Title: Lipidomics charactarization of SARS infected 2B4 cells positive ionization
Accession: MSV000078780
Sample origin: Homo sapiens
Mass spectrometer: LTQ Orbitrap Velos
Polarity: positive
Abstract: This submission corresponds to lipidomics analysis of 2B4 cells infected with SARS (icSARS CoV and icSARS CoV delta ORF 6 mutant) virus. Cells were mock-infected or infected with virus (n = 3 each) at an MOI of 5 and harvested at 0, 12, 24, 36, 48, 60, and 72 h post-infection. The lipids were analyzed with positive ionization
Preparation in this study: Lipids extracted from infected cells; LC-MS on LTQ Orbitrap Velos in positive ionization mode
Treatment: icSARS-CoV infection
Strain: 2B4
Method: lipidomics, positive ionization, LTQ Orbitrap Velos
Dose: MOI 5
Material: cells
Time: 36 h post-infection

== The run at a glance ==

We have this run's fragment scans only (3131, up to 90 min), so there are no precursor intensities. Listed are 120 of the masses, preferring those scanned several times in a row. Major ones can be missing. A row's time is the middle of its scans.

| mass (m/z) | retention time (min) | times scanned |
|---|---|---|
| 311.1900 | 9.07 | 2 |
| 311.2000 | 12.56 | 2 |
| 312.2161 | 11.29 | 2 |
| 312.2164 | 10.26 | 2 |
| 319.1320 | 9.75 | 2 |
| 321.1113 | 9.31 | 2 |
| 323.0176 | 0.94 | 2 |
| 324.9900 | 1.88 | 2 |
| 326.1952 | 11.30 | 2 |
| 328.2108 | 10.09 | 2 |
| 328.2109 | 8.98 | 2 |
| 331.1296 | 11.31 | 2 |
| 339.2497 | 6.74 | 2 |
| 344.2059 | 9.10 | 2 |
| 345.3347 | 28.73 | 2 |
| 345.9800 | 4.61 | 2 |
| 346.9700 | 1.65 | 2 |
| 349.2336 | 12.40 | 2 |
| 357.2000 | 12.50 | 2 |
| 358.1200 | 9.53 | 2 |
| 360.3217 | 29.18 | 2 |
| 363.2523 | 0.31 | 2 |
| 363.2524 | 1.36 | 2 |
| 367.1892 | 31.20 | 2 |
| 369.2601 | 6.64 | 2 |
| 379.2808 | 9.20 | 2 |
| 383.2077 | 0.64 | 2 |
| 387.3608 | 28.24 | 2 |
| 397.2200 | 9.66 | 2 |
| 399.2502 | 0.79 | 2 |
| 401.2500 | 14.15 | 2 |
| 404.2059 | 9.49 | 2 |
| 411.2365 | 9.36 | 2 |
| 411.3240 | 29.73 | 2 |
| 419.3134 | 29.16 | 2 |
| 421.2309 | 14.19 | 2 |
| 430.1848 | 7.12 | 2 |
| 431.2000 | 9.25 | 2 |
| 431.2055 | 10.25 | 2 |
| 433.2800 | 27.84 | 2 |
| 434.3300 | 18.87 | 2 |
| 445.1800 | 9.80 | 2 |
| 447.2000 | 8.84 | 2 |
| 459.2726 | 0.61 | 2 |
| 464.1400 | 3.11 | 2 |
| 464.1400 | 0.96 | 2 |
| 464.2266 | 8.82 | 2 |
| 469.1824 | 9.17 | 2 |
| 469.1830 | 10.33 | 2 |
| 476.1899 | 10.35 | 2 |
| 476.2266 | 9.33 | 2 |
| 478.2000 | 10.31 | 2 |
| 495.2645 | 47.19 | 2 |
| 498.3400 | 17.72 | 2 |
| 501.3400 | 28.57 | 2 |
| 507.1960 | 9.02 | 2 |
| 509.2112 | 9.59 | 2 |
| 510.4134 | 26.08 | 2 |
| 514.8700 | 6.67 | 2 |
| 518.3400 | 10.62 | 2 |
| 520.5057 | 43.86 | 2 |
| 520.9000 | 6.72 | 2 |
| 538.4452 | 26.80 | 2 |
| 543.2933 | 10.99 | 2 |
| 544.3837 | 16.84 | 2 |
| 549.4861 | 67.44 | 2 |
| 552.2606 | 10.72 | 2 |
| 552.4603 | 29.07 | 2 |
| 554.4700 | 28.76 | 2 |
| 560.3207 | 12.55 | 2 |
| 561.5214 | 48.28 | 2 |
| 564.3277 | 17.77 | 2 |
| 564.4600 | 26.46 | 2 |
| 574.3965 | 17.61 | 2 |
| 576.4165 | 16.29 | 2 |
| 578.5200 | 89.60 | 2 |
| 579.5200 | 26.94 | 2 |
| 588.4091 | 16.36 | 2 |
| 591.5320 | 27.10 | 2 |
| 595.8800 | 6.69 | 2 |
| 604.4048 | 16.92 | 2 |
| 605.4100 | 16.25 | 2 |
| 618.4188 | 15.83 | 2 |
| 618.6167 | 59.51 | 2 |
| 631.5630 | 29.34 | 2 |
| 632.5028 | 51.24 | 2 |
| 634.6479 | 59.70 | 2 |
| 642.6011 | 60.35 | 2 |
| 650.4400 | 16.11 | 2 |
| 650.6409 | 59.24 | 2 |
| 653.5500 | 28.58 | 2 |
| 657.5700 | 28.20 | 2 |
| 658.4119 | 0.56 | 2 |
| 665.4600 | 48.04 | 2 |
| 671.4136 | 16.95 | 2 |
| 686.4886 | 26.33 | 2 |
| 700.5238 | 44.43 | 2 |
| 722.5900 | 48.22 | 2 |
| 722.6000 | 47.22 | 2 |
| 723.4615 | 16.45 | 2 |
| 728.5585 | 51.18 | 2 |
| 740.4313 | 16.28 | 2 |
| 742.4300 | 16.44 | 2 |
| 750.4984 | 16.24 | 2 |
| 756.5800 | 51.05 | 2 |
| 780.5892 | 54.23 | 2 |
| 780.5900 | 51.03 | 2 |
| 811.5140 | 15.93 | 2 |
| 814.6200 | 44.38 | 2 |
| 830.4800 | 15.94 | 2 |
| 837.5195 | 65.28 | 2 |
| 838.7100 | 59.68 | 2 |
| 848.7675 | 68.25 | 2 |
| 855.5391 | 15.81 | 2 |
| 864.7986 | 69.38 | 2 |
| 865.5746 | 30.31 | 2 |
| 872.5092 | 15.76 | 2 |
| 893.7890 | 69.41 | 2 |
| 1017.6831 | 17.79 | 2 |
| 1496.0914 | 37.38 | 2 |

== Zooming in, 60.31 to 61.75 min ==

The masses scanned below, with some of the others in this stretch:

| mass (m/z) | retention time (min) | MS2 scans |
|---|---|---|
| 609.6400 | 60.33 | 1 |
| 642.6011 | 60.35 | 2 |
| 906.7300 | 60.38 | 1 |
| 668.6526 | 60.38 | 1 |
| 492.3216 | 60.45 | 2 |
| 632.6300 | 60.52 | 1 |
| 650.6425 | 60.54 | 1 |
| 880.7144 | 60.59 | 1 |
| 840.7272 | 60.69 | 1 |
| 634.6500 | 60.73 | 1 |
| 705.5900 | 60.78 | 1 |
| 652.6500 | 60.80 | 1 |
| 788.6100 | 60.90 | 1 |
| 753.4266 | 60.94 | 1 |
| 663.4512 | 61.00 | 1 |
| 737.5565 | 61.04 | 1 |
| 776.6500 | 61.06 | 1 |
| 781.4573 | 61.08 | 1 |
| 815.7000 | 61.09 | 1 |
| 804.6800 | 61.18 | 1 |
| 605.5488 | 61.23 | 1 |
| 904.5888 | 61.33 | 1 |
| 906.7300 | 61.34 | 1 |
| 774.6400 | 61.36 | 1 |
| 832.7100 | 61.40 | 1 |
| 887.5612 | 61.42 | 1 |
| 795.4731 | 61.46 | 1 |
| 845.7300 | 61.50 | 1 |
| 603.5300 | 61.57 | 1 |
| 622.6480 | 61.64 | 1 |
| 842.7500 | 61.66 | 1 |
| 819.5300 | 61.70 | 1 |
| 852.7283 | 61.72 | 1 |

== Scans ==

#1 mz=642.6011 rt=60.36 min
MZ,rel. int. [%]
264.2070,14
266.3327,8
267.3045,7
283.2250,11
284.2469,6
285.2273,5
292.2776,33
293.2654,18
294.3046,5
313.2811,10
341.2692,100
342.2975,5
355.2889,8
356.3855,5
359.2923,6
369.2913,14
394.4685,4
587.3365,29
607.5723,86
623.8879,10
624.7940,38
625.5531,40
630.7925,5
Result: Best ion formula, uncertain: C39H80NO5+.

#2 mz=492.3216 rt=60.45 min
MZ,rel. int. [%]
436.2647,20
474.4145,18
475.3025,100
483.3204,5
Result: Best ion formula, uncertain: C28H47NO4P+. Another ion of the same compound would help confirm this.

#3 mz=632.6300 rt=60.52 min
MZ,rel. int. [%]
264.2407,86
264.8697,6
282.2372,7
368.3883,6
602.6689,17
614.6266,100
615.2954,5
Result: Best ion formula, uncertain: C42H82NO2+. This scan alone may not settle the call. Some main peaks are unassigned, so the spectrum may be mixed.

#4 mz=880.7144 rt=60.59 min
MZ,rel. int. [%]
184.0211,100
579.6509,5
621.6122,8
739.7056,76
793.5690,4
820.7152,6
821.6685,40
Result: Best ion formula, uncertain: C52H99NO7P+.
Peak formulas, by exact mass: 821.6685 C49H92NO6P+• | 739.7056 C47H96O3P+

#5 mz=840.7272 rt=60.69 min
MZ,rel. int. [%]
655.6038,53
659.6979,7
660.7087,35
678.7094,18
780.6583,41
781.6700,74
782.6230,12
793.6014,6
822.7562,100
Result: Ion formula C50H98NO8+; adduct and structure open. This scan alone may not settle the call. Some main peaks are unassigned, so the spectrum may be mixed.

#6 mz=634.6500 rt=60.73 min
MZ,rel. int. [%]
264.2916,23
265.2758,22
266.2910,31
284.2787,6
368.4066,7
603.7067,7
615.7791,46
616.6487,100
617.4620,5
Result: Best ion formula, uncertain: C42H84NO2+. This scan alone may not settle the call.

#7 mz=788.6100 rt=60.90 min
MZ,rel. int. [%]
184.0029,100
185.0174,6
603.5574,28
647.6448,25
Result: Best ion formula, uncertain: C44H87NO8P+. This scan alone may not settle the call.

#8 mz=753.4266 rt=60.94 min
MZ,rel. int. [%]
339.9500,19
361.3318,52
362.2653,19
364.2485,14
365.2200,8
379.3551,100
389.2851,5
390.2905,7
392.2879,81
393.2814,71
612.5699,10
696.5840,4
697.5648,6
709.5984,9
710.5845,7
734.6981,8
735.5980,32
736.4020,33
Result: Ranked ion formulas (unconfirmed): C34H65N4O12S+ 0.16. Neutral losses: NH3 to 736.4020.

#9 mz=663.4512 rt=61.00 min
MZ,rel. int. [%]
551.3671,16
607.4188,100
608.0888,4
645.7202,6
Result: Ion formula C42H64O4P+; adduct and structure open. This scan alone may not settle the call. Some main peaks are unassigned, so the spectrum may be mixed.

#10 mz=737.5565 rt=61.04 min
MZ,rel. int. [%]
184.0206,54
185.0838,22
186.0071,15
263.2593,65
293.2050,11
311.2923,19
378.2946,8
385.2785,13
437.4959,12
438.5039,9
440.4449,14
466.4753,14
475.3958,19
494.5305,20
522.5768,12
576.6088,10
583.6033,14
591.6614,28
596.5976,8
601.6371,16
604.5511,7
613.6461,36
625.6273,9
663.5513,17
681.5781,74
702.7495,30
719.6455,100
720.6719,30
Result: Best ion formula, uncertain: C42H78N2O6P+. This scan alone may not settle the call.

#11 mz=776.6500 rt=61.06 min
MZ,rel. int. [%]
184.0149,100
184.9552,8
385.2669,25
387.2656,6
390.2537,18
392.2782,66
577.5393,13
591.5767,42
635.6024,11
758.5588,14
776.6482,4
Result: Best ion formula, uncertain: C44H91NO7P+.
Peak formulas, by exact mass: 776.6482 precursor | 392.2782 C23H38NO4+ | 184.0149 C7H7NO3P+

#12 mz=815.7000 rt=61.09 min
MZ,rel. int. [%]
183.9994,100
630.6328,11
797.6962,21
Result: A weak lead: SM 42:1;O2, C47H95N2O6P, [M+H]+. This scan alone may not settle the call.
Peak formulas, by exact mass: 183.9994 C3H7NO6P+

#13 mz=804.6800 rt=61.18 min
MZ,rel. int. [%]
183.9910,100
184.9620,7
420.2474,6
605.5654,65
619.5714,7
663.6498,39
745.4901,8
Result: Best ion formula, uncertain: C46H95NO7P+.
Peak formulas, by exact mass: 605.5654 C36H78O4P+

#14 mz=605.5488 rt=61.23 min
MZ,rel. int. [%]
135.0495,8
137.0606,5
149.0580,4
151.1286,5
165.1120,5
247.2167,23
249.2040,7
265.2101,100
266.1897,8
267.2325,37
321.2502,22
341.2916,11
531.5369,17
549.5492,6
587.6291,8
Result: Best ion formula, uncertain: C39H73O4+.

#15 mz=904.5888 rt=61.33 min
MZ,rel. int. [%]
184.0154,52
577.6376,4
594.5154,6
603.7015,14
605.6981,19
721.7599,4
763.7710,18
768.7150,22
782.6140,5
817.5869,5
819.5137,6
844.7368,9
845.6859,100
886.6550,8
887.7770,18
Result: Best ion formula, uncertain: C47H87NO13P+. Some main peaks are unassigned, so the spectrum may be mixed.

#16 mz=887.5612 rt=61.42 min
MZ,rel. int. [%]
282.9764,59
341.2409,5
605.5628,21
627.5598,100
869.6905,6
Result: A weak lead: PI 38:4, C47H83O13P, [M+H]+. This scan alone may not settle the call.

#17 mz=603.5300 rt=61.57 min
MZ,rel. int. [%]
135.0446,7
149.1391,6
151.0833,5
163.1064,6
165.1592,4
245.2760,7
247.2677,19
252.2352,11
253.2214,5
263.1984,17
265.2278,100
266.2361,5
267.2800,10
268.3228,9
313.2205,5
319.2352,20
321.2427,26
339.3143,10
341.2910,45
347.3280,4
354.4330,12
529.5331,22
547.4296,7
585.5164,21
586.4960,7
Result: Best ion formula, uncertain: C39H71O4+. This scan alone may not settle the call.

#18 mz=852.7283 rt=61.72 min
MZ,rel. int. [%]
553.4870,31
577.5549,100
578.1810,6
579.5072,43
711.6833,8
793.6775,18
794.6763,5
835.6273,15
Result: Best ion formula, uncertain: C51H98NO8+.
Peak formulas, by exact mass: 793.6775 C48H91NO7+• | 711.6833 C45H91O5+ | 577.5549 C38H73O3+

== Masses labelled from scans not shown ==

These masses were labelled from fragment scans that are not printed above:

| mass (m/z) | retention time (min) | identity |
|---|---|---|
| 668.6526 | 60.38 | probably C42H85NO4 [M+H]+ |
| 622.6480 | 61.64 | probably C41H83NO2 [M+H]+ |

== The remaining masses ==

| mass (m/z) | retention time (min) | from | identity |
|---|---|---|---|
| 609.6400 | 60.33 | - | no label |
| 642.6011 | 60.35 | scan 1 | tentatively C39H80NO5+ |
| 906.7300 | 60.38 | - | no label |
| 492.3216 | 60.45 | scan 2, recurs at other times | tentatively C28H47NO4P+ (perhaps background, or a peak's tail) |
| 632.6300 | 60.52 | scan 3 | tentatively C42H82NO2+ (the spectrum may be mixed) |
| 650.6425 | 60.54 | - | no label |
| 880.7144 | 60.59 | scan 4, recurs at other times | tentatively C52H99NO7P+ (perhaps background, or a peak's tail) |
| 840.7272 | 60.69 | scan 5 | probably C50H98NO8+ (the spectrum may be mixed) |
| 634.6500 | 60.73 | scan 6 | tentatively C42H84NO2+ |
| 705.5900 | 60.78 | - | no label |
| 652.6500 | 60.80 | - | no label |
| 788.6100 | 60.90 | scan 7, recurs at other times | tentatively C44H87NO8P+ (perhaps background, or a peak's tail) |
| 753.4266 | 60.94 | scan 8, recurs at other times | no label (perhaps background, or a peak's tail) |
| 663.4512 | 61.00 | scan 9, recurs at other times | probably C42H64O4P+ (the spectrum may be mixed) (perhaps background, or a peak's tail) |
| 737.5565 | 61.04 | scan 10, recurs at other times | tentatively C42H78N2O6P+ (perhaps background, or a peak's tail) |
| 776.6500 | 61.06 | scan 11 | tentatively C44H91NO7P+ |
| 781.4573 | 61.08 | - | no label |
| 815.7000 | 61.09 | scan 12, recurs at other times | tentatively SM 42:1;O2, C47H95N2O6P [M+H]+ (perhaps background, or a peak's tail) |
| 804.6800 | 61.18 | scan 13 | tentatively C46H95NO7P+ |
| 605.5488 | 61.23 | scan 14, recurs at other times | tentatively C39H73O4+ (perhaps background, or a peak's tail) |
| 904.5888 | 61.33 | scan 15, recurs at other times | tentatively C47H87NO13P+ (the spectrum may be mixed) (perhaps background, or a peak's tail) |
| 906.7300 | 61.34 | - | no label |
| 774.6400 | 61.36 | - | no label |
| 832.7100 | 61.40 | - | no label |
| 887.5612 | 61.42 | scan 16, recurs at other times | tentatively PI 38:4, C47H83O13P [M+H]+ (perhaps background, or a peak's tail) |
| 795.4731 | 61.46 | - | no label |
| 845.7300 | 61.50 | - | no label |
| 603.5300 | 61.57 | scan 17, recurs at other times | tentatively C39H71O4+ (perhaps background, or a peak's tail) |
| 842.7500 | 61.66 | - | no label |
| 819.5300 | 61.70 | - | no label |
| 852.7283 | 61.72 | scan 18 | tentatively C51H98NO8+ |